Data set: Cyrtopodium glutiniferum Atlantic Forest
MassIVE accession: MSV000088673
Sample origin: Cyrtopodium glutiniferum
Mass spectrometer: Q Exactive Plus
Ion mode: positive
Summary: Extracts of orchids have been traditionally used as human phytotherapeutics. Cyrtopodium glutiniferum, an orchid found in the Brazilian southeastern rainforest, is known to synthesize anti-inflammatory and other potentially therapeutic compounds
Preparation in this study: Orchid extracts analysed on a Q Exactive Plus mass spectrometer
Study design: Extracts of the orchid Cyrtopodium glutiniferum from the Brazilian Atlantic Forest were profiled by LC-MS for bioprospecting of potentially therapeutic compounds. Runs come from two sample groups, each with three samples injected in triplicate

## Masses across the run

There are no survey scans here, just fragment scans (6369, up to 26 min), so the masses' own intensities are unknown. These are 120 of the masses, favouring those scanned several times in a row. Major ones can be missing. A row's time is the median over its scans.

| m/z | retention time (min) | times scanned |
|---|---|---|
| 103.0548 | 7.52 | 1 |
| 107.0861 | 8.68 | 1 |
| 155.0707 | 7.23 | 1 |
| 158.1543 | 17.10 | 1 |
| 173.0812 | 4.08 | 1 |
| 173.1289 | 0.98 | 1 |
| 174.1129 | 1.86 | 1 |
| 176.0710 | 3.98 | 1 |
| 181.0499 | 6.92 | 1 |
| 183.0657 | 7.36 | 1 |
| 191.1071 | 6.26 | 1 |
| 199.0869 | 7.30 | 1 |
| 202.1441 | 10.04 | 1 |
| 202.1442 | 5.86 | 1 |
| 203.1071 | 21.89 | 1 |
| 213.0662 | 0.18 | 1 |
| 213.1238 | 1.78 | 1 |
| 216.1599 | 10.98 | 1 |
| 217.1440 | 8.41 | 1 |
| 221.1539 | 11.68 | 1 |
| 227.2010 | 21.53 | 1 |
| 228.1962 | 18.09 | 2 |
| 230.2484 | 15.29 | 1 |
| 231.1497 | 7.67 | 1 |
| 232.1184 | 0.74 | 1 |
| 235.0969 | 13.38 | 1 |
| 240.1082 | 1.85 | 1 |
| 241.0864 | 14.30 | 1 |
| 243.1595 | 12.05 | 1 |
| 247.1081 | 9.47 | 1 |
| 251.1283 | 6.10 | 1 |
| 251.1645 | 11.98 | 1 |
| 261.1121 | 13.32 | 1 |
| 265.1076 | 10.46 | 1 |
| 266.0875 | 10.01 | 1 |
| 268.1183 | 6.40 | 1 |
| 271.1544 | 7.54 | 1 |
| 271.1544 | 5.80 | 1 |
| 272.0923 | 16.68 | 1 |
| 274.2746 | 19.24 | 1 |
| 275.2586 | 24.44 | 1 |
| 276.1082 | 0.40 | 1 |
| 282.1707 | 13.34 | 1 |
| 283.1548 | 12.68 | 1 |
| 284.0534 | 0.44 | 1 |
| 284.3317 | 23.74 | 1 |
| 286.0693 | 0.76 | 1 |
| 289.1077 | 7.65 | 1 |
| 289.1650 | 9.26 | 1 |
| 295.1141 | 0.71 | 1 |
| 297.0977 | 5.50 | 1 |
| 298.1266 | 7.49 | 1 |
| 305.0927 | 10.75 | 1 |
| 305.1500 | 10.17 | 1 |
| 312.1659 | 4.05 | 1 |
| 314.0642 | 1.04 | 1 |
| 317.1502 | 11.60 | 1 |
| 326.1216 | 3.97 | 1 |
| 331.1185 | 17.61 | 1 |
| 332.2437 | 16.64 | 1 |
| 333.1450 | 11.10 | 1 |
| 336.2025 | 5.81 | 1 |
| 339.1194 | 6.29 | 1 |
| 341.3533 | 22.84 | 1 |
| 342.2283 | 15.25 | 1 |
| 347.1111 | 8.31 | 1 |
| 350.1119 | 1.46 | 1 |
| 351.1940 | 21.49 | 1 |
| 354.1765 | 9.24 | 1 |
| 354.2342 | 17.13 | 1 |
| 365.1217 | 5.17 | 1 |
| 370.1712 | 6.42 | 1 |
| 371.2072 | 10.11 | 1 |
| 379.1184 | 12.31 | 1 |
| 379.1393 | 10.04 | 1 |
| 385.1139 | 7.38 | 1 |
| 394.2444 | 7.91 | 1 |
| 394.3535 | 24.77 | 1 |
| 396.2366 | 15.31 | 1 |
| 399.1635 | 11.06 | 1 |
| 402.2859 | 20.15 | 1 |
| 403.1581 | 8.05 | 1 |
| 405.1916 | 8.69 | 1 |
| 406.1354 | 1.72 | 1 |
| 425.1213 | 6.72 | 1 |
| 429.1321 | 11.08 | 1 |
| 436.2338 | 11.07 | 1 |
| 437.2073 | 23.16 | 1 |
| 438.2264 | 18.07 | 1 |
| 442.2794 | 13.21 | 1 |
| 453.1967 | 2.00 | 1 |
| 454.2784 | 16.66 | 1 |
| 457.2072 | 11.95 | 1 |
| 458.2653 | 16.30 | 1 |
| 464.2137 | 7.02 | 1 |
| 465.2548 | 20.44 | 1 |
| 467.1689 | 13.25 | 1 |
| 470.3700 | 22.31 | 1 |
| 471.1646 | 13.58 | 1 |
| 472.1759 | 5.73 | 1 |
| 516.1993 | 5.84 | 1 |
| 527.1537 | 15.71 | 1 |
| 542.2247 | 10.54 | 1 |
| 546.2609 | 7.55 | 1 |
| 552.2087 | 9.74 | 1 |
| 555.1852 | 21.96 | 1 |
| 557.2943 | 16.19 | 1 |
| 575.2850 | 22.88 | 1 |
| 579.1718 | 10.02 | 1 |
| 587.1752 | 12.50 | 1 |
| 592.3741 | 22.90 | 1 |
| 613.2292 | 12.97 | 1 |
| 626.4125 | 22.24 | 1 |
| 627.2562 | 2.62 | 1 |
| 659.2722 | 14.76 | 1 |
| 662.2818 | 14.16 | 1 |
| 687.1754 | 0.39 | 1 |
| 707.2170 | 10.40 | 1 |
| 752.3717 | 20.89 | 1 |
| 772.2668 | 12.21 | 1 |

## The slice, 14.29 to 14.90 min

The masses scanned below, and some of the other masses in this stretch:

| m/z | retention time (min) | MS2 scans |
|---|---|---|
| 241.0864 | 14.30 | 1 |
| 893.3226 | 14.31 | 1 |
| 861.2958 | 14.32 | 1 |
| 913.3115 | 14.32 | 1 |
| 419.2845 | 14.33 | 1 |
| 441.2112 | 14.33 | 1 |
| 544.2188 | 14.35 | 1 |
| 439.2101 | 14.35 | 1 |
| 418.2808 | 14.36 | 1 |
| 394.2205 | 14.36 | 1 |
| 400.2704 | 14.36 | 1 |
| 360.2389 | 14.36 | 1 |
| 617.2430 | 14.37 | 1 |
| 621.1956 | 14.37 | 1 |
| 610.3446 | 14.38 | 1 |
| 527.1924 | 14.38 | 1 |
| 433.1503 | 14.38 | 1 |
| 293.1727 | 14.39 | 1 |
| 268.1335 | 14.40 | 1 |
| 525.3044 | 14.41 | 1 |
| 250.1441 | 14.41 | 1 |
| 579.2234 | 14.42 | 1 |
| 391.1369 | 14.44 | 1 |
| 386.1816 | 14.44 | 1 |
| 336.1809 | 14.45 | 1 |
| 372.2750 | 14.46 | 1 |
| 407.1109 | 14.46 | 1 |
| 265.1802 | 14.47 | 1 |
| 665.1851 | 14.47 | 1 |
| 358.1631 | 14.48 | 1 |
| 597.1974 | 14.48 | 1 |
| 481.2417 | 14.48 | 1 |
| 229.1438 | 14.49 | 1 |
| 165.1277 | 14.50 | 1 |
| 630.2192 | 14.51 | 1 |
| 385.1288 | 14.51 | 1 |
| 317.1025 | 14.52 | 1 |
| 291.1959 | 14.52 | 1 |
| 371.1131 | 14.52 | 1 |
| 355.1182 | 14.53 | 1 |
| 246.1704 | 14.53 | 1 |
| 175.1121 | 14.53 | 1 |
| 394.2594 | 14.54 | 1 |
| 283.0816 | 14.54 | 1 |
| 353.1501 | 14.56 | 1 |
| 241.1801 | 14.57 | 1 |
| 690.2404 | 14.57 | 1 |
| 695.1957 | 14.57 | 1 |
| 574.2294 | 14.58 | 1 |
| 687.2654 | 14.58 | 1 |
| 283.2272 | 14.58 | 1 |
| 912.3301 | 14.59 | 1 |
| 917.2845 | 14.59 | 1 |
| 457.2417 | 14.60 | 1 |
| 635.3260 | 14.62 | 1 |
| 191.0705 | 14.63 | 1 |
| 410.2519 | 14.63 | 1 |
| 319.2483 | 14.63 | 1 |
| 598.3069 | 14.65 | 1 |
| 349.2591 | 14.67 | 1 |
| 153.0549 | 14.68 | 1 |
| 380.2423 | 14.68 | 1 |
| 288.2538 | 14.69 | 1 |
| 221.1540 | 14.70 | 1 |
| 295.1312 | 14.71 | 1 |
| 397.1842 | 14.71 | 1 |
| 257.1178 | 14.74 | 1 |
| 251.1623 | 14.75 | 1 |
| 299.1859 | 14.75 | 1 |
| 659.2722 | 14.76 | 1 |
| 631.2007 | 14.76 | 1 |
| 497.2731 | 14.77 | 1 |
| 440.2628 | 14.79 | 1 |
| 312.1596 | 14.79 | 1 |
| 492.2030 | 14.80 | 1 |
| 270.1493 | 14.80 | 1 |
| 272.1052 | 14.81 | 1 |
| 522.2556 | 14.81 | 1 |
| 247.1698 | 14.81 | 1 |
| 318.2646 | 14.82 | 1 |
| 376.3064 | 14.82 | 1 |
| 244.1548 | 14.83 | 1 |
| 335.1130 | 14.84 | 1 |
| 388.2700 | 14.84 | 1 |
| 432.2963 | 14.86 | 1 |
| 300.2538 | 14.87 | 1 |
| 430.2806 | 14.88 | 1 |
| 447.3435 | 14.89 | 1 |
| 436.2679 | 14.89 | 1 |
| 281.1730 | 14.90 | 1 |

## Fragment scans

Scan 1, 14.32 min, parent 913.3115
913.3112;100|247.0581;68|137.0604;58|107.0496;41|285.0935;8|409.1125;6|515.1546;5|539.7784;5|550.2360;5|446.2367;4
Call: Fragments with one fitting formula: 137.0604 C8H9O2+, 107.0496 C7H7O+. Formula: undetermined. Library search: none.

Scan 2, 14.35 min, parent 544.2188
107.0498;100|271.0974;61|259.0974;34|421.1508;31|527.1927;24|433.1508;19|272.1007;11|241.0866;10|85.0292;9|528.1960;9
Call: C28H34NO10+; most likely C28H30O10 as [M+NH4]+. No structure assigned.
Fragment ions: 85.0292: C4H5O2+ | 107.0498: C7H7O+ | 241.0866: C15H13O3+ | 259.0974: C15H15O4+ | 271.0974: C16H15O4+ | 421.1508: C21H25O9+ | 433.1508: C22H25O9+ | 527.1927: C28H31O10+

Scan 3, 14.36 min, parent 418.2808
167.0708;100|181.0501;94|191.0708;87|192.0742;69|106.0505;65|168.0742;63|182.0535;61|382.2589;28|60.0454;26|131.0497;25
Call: C21H40NO7+; most likely C21H39NO7 as [M+H]+. No structure assigned.
Fragment ions: 60.0454: C2H6NO+ | 106.0505: C3H8NO3+ | 131.0497: C9H7O+ | 167.0708: C9H11O3+ | 181.0501: C9H9O4+ | 191.0708: C11H11O3+

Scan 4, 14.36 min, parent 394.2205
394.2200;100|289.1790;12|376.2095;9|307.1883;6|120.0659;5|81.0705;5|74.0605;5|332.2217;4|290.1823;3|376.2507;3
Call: C19H33NNaO6+; most likely C19H33NO6 as [M+Na]+. No structure assigned.
Fragment ions: 74.0605: C3H8NO+ | 81.0705: C6H9+ | 120.0659: C4H10NO3+ | 289.1790: C16H26NaO3+ | 332.2217: C18H31NNaO3+ | 394.2200: C19H33NNaO6+ precursor

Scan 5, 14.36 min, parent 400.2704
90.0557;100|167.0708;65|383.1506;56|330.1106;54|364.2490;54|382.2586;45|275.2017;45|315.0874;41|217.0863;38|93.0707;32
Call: Composition C21H38NO6+; not identified further.
Fragment ions: 90.0557: C3H8NO2+ | 93.0707: C7H9+ | 167.0708: C9H11O3+ | 217.0863: C13H13O3+ | 275.2017: C18H27O2+

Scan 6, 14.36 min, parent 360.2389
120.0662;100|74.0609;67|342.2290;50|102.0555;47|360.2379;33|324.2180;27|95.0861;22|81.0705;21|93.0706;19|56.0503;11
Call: Composition C18H34NO6+; not identified further.
Fragment ions: 56.0503: C3H6N+ | 74.0609: C3H8NO+ | 81.0705: C6H9+ | 93.0706: C7H9+ | 95.0861: C7H11+ | 102.0555: C4H8NO2+ | 120.0662: C4H10NO3+ | 324.2180: C18H30NO4+ | 342.2290: C18H32NO5+ | 360.2379: C18H34NO6+ precursor

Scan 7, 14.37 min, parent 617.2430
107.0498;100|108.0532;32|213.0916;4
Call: Fragments with one fitting formula: 107.0498 C7H7O+. Ranked ion formulas (unconfirmed): C23H41N2O17+, score 0.08. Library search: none.

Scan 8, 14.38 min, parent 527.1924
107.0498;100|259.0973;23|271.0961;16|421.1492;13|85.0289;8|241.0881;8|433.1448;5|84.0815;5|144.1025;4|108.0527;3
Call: Elutes with scan 2, and the two masses fit one molecule, C28H30O10, as [M+NH4]+ there and [M+H]+ here. The ion is then C28H31O10+.
Fragment ions: 85.0289: C4H5O2+ | 107.0498: C7H7O+ | 241.0881: C15H13O3+ | 259.0973: C15H15O4+

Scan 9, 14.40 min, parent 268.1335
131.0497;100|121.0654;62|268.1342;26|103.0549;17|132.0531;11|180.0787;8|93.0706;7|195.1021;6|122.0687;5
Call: Composition C17H18NO2+; not identified further. Class: Cinnamic acids and derivatives.
Fragment ions: 93.0706: C7H9+ | 103.0549: C8H7+ | 121.0654: C8H9O+ | 131.0497: C9H7O+ | 268.1342: C17H18NO2+ precursor

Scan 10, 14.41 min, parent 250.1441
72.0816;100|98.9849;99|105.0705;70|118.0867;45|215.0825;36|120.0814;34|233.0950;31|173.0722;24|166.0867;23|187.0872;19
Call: Composition C14H20NO3+; not identified further.
Fragment ions: 72.0816: C4H10N+ | 105.0705: C8H9+ | 118.0867: C5H12NO2+ | 120.0814: C8H10N+ | 166.0867: C9H12NO2+

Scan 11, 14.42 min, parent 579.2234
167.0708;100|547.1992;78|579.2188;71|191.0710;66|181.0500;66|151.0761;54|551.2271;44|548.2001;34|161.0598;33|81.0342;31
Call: Mass differences fit CH4O to 547.1992. Ranked ion formulas (unconfirmed): C32H35O10+, score 0.64. Top candidate: [M+H]+ of C32H34O10. If C32H35O10+: fragment formulas: 547.1992 C31H31O9+, 191.0710 C11H11O3+, 181.0500 C9H9O4+, 167.0708 C9H11O3+, 161.0598 C10H9O2+, 151.0761 C9H11O2+, 81.0342 C5H5O+. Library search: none.

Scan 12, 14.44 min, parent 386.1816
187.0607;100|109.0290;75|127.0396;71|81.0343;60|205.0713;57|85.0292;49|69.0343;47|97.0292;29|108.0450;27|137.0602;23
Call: Composition C18H28NO8+; not identified further.
Fragment ions: 69.0343: C4H5O+ | 81.0343: C5H5O+ | 85.0292: C4H5O2+ | 97.0292: C5H5O2+ | 109.0290: C6H5O2+ | 127.0396: C6H7O3+ | 137.0602: C8H9O2+ | 187.0607: C8H11O5+ | 205.0713: C8H13O6+

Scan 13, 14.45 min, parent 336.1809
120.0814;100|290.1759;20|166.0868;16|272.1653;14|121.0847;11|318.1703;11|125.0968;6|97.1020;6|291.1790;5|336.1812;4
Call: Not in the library, but it fragments like 3-hydroxynonanoyl phenylalanine (CCCCCCC(O)CC(=O)NC(Cc1ccccc1)C(=O)O) offset by +13.9793 = +O -H2. Likely C18H25NO5, observed as [M+H]+. The link is tentative.
Fragment ions: 97.1020: C7H13+ | 120.0814: C8H10N+ | 125.0968: C8H13O+ | 166.0868: C9H12NO2+ | 272.1653: C17H22NO2+ | 290.1759: C17H24NO3+ | 336.1812: C18H26NO5+ precursor

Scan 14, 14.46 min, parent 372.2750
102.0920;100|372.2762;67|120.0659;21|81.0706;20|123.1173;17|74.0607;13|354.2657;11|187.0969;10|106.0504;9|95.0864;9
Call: Composition C20H38NO5+; not identified further.
Fragment ions: 74.0607: C3H8NO+ | 81.0706: C6H9+ | 95.0864: C7H11+ | 102.0920: C5H12NO+ | 106.0504: C3H8NO3+ | 120.0659: C4H10NO3+ | 123.1173: C9H15+ | 187.0969: C9H15O4+ | 354.2657: C20H36NO4+ | 372.2762: C20H38NO5+ precursor

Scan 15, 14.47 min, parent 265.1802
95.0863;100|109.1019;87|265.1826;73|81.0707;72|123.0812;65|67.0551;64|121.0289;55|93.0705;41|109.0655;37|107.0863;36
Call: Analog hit: FA 18:3;O2 | [M+H-H2O]+ | delta -28.0313 | -C2H4. Ion formula C16H25O3+. The scaffold is a hypothesis.
Fragment ions: 67.0551: C5H7+ | 81.0707: C6H9+ | 93.0705: C7H9+ | 95.0863: C7H11+ | 107.0863: C8H11+ | 109.0655: C7H9O+ | 109.1019: C8H13+ | 123.0812: C8H11O+ | 265.1826: C16H25O3+ precursor

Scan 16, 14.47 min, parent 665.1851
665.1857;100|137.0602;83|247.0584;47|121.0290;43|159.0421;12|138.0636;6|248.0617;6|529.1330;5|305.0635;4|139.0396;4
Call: C32H34NaO14+; most likely C32H34O14 as [M+Na]+. No structure assigned.
Fragment ions: 121.0290: C7H5O2+ | 137.0602: C8H9O2+ | 139.0396: C7H7O3+ | 159.0421: C8H8NaO2+ | 247.0584: C11H12NaO5+ | 529.1330: C24H26NaO12+ | 665.1857: C32H34NaO14+ precursor

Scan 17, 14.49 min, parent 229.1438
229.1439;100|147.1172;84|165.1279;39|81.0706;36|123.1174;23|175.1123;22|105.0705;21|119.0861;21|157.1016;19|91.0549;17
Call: [M+H]+ of C12H20O4. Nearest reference: FA 12:2;O2; the fit is partial. Belongs to fatty acid.
Fragment ions: 81.0706: C6H9+ | 91.0549: C7H7+ | 105.0705: C8H9+ | 119.0861: C9H11+ | 123.1174: C9H15+ | 147.1172: C11H15+ | 157.1016: C12H13+ | 165.1279: C11H17O+ | 175.1123: C12H15O+ | 229.1439: C12H21O4+ precursor

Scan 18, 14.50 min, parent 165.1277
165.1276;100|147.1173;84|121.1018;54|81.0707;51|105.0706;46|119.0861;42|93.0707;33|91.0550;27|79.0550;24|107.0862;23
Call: Precursor ion composition C11H17O+; no structure assigned.
Fragment ions: 79.0550: C6H7+ | 81.0707: C6H9+ | 91.0550: C7H7+ | 93.0707: C7H9+ | 105.0706: C8H9+ | 107.0862: C8H11+ | 119.0861: C9H11+ | 121.1018: C9H13+ | 147.1173: C11H15+ | 165.1276: C11H17O+ precursor

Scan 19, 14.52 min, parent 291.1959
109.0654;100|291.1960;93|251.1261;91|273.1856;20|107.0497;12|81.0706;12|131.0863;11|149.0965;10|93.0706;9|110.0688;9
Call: Composition C18H27O3+; not identified further.
Fragment ions: 81.0706: C6H9+ | 93.0706: C7H9+ | 107.0497: C7H7O+ | 109.0654: C7H9O+ | 131.0863: C10H11+ | 149.0965: C10H13O+ | 273.1856: C18H25O2+ | 291.1960: C18H27O3+ precursor

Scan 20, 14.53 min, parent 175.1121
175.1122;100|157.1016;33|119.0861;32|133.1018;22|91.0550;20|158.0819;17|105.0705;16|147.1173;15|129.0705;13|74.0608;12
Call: Composition C12H15O+; not identified further. Possibly formed in the source.
Fragment ions: 91.0550: C7H7+ | 105.0705: C8H9+ | 119.0861: C9H11+ | 129.0705: C10H9+ | 133.1018: C10H13+ | 147.1173: C11H15+ | 157.1016: C12H13+ | 175.1122: C12H15O+ precursor

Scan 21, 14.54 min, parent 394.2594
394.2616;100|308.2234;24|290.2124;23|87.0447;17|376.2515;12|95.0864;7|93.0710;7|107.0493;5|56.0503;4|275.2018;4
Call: Composition C22H36NO5+; not identified further.
Fragment ions: 56.0503: C3H6N+ | 87.0447: C4H7O2+ | 93.0710: C7H9+ | 95.0864: C7H11+ | 107.0493: C7H7O+ | 275.2018: C18H27O2+ | 290.2124: C18H28NO2+ | 308.2234: C18H30NO3+ | 394.2616: C22H36NO5+ precursor

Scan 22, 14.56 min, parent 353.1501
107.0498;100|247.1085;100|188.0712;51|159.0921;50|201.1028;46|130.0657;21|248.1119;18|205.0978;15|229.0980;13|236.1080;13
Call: Composition C20H21N2O4+; not identified further. Class: Carboxylic acids and derivatives.
Fragment ions: 107.0498: C7H7O+ | 130.0657: C9H8N+ | 159.0921: C10H11N2+ | 188.0712: C11H10NO2+ | 201.1028: C12H13N2O+ | 205.0978: C11H13N2O2+ | 229.0980: C13H13N2O2+ | 236.1080: C16H14NO+ | 247.1085: C13H15N2O3+

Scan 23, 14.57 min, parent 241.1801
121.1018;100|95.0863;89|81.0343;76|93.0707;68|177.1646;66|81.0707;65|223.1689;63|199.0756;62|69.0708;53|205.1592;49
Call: Composition C14H25O3+; not identified further.
Fragment ions: 69.0708: C5H9+ | 81.0343: C5H5O+ | 81.0707: C6H9+ | 93.0707: C7H9+ | 95.0863: C7H11+ | 121.1018: C9H13+ | 177.1646: C13H21+ | 205.1592: C14H21O+

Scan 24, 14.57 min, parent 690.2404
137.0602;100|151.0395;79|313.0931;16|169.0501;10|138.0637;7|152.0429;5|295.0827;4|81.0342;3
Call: C33H40NO15+; most likely C33H36O15 as [M+NH4]+. No structure assigned. Class: Tannins.
Fragment ions: 137.0602: C8H9O2+ | 151.0395: C8H7O3+ | 169.0501: C8H9O4+ | 313.0931: C14H17O8+

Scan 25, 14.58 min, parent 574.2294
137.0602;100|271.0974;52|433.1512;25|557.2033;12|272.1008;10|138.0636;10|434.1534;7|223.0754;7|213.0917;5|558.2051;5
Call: C29H36NO11+; most likely C29H32O11 as [M+NH4]+. No structure assigned.
Fragment ions: 137.0602: C8H9O2+ | 213.0917: C14H13O2+ | 271.0974: C16H15O4+ | 433.1512: C22H25O9+ | 557.2033: C29H33O11+

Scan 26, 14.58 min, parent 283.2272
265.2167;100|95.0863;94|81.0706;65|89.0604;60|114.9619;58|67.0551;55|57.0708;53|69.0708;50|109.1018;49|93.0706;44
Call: C17H31O3+; most likely C17H30O3 as [M+H]+. No structure assigned.
Fragment ions: 57.0708: C4H9+ | 67.0551: C5H7+ | 69.0708: C5H9+ | 81.0706: C6H9+ | 93.0706: C7H9+ | 95.0863: C7H11+ | 109.1018: C8H13+ | 265.2167: C17H29O2+

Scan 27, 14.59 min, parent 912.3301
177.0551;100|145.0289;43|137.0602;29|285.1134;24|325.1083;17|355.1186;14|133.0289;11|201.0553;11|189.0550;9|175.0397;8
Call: C45H54NO19+; most likely C45H50O19 as [M+NH4]+. No structure assigned.
Fragment ions: 133.0289: C8H5O2+ | 137.0602: C8H9O2+ | 145.0289: C9H5O2+ | 175.0397: C10H7O3+ | 177.0551: C10H9O3+ | 189.0550: C11H9O3+ | 201.0553: C12H9O3+ | 285.1134: C17H17O4+ | 325.1083: C19H17O5+ | 355.1186: C20H19O6+

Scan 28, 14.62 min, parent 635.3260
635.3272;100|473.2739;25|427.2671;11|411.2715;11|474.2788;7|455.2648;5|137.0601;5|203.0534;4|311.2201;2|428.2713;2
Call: C28H52NaO14+; most likely C28H52O14 as [M+Na]+. No structure assigned.
Possible structures for C28H52O14 [M+Na]+ (probability): CC(CCCCCCCCCCCC(CC(=O)O)OC1OC(CO)C(O)C(O)C1O)OC1OC(CO)C(O)C(O)C1O (in silico): 0.06 | O=C(O)C(O)CCCCCCCCCCCCCCOC1OC(CO)C(OC2OC(CO)C(O)C(O)C2O)C(O)C1O: 0.05 | O=C(O)CCCCCCCCCCCCCC(O)COC1OC(CO)C(OC2OC(CO)C(O)C(O)C2O)C(O)C1O: 0.04 | other: 0.85
Fragment ions: 137.0601: C8H9O2+ | 203.0534: C6H12NaO6+ | 311.2201: C16H32NaO4+ | 455.2648: C22H40NaO8+ | 473.2739: C22H42NaO9+ | 635.3272: C28H52NaO14+ precursor

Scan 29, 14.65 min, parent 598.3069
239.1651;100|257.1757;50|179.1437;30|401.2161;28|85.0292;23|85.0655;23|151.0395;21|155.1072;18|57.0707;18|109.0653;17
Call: Fragments with one fitting formula: 155.1072 C9H15O2+, 151.0395 C8H7O3+, 109.0653 C7H9O+, 85.0655 C5H9O+, 85.0292 C4H5O2+. Formula: undetermined. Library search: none.

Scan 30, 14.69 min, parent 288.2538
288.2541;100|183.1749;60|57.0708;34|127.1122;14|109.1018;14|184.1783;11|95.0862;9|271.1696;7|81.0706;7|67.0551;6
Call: Composition C16H34NO3+; not identified further.
Fragment ions: 57.0708: C4H9+ | 67.0551: C5H7+ | 81.0706: C6H9+ | 95.0862: C7H11+ | 109.1018: C8H13+ | 127.1122: C8H15O+ | 183.1749: C12H23O+ | 288.2541: C16H34NO3+ precursor

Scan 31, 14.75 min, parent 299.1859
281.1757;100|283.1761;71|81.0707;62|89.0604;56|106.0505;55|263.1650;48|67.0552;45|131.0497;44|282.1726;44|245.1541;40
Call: Composition C16H27O5+; not identified further.
Possible structures for C16H26O5 [M+H]+ (probability): Artemether, COC1OC2OC3(C)CCC4C(C)CCC(C1C)C24OO3: 0.14 | other: 0.86
Fragment ions: 67.0552: C5H7+ | 81.0707: C6H9+ | 89.0604: C4H9O2+ | 131.0497: C9H7O+ | 245.1541: C16H21O2+ | 263.1650: C16H23O3+ | 281.1757: C16H25O4+

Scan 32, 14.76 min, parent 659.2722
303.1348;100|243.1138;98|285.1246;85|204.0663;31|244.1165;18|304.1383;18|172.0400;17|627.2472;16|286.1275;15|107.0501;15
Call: C35H39N4O9+; most likely C35H38N4O9 as [M+H]+. No structure assigned. Class: Tetrapyrroles and derivatives.
Possible structures for C35H38N4O9 [M+H]+ (probability): COC(=O)C1C(=O)c2c([nH]c(Cc3[nH]c(C=O)c(C)c3CCO)c2C)C1c1[nH]c(C=C2NC(=O)C(C3CO3)=C2C)c(C)c1CCC(=O)O (in silico): 0.10 | other: 0.90
Fragment ions: 107.0501: C7H7O+ | 172.0400: C10H6NO2+ | 204.0663: C11H10NO3+ | 243.1138: C14H15N2O2+ | 285.1246: C16H17N2O3+ | 303.1348: C16H19N2O4+ | 627.2472: C34H35N4O8+

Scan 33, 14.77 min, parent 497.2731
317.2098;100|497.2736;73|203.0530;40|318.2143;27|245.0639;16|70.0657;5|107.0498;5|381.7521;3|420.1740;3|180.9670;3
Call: C24H42NaO9+; most likely C24H42O9 as [M+Na]+. No structure assigned.
Fragment ions: 107.0498: C7H7O+ | 203.0530: C6H12NaO6+ | 245.0639: C8H14NaO7+ | 317.2098: C18H30NaO3+ | 497.2736: C24H42NaO9+ precursor

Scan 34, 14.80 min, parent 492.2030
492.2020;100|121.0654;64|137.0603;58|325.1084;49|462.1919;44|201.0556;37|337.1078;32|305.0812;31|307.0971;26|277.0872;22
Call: Composition C28H30NO7+; not identified further. Class: 2-arylbenzofuran flavonoids.
Fragment ions: 121.0654: C8H9O+ | 137.0603: C8H9O2+ | 201.0556: C12H9O3+ | 277.0872: C18H13O3+ | 325.1084: C19H17O5+ | 492.2020: C28H30NO7+ precursor

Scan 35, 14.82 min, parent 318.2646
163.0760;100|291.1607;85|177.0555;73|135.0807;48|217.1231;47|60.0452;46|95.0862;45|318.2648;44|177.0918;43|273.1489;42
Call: Composition C17H36NO4+; not identified further. A better scan would help confirm this.

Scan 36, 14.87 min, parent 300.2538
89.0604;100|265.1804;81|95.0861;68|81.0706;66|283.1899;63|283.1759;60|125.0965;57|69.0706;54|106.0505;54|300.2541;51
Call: Composition C17H34NO3+; not identified further.
Fragment ions: 69.0706: C5H9+ | 81.0706: C6H9+ | 95.0861: C7H11+ | 125.0965: C8H13O+ | 300.2541: C17H34NO3+ precursor

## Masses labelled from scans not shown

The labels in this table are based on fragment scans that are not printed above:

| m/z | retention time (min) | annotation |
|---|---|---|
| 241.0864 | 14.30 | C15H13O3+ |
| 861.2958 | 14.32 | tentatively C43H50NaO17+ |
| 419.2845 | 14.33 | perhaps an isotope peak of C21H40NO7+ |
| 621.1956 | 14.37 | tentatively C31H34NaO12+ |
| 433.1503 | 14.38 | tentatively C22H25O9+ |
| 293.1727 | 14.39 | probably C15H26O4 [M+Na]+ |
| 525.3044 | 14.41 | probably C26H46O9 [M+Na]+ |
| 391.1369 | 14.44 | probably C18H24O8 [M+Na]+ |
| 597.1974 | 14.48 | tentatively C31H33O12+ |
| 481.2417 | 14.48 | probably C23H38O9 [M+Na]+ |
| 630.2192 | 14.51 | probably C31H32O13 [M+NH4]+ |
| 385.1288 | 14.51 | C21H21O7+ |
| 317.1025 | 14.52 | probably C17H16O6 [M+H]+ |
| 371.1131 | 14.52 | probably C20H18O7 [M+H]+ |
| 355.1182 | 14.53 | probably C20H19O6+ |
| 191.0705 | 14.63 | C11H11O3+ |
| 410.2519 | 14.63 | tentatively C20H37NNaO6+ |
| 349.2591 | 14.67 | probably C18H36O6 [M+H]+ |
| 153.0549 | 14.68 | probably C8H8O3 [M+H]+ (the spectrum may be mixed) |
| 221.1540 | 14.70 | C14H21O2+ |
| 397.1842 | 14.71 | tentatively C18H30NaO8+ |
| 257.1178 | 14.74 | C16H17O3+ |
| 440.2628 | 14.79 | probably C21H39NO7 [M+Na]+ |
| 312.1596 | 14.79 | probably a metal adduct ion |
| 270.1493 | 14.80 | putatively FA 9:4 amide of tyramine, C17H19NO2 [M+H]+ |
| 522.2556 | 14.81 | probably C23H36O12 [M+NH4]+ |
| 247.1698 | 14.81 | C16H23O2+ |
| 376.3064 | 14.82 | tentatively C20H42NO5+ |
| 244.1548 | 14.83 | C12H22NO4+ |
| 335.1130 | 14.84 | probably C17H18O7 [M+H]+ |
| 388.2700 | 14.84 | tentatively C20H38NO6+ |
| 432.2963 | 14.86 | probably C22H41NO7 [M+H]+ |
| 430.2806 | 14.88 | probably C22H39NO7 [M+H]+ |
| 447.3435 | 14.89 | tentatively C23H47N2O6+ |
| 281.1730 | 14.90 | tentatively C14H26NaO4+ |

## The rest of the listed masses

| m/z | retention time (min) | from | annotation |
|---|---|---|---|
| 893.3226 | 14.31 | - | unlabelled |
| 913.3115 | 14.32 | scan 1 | unlabelled |
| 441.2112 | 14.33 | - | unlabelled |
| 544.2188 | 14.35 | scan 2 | probably C28H30O10 [M+NH4]+ |
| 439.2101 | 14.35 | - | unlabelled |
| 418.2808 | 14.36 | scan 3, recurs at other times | probably C21H39NO7 [M+H]+ (perhaps background, or a peak's tail) |
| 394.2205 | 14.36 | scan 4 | probably C19H33NO6 [M+Na]+ |
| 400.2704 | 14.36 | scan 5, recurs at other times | C21H38NO6+ (perhaps background, or a peak's tail) |
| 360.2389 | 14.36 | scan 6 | C18H34NO6+ |
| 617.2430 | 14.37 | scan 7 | unlabelled |
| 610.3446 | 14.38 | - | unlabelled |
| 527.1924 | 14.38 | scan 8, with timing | probably [M+H]+ of the molecule that gives 544.2188 (C28H30O10) |
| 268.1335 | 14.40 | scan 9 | C17H18NO2+ |
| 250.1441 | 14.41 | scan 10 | C14H20NO3+ |
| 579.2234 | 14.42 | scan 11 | unlabelled |
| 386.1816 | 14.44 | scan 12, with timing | probably [M+NH4]+ of the molecule that gives 391.1369 (C18H24O8) |
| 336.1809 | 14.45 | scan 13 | probably C18H25NO5 [M+H]+ |
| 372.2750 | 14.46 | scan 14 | C20H38NO5+ |
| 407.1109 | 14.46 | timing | probably [M+K]+ of the molecule that gives 391.1369 (C18H24O8) |
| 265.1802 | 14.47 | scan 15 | C16H25O3+ |
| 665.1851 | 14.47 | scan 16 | probably C32H34O14 [M+Na]+ |
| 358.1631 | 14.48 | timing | probably [M+Na]+ of the molecule that gives 336.1809 (C18H25NO5) |
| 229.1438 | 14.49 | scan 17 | tentatively FA 12:2;O2 or an isomer, C12H20O4 [M+H]+ |
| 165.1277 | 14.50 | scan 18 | C11H17O+ |
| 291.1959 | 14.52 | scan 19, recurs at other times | C18H27O3+ (perhaps background, or a peak's tail) |
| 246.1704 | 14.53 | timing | probably [M+NH4]+ of the molecule that gives 229.1438 (tentatively FA 12:2;O2 or an isomer) |
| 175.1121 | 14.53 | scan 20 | C12H15O+ |
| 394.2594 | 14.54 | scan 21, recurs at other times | C22H36NO5+ (perhaps background, or a peak's tail) |
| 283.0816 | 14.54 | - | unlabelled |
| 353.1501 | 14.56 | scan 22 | C20H21N2O4+ |
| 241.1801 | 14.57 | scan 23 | C14H25O3+ |
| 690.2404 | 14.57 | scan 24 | probably C33H36O15 [M+NH4]+ |
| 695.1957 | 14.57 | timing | probably [M+Na]+ of the molecule that gives 690.2404 (C33H36O15) |
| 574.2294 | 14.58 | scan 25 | probably C29H32O11 [M+NH4]+ |
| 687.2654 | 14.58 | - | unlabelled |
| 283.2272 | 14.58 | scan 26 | probably C17H30O3 [M+H]+ |
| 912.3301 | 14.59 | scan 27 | probably C45H50O19 [M+NH4]+ |
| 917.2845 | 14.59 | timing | probably [M+Na]+ of the molecule that gives 912.3301 (C45H50O19) |
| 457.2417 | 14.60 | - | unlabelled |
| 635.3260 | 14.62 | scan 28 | probably C28H52O14 [M+Na]+ |
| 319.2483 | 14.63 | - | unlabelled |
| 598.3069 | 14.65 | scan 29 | unlabelled |
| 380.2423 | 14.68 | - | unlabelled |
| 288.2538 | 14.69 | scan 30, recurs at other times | C16H34NO3+ (perhaps background, or a peak's tail) |
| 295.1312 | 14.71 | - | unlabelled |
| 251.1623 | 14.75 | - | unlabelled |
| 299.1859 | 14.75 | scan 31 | C16H27O5+ |
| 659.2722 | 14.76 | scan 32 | probably C35H38N4O9 [M+H]+ |
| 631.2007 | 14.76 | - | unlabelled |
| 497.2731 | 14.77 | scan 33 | probably C24H42O9 [M+Na]+ |
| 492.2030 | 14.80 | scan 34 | C28H30NO7+ |
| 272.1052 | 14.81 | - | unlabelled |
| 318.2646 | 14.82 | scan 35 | probably C17H36NO4+ |
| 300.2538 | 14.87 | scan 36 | C17H34NO3+ |
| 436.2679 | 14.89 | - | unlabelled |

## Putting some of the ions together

- At 14.35 min, 2 masses probably come from one molecule, C28H30O10: 544.2188 [M+NH4]+ and 527.1924 [M+H]+.
- At 14.44 min, 3 masses probably come from one molecule, C18H24O8: 391.1369 [M+Na]+, 386.1816 [M+NH4]+ and 407.1109 [M+K]+.
- At 14.45 min, 2 masses probably come from one molecule, C18H25NO5: 336.1809 [M+H]+ and 358.1631 [M+Na]+.
- At 14.49 min, 2 masses probably come from one molecule, tentatively FA 12:2;O2 or an isomer (C12H20O4): 229.1438 [M+H]+ and 246.1704 [M+NH4]+.
- At 14.57 min, 2 masses probably come from one molecule, C33H36O15: 690.2404 [M+NH4]+ and 695.1957 [M+Na]+.
- At 14.59 min, 2 masses probably come from one molecule, C45H50O19: 912.3301 [M+NH4]+ and 917.2845 [M+Na]+.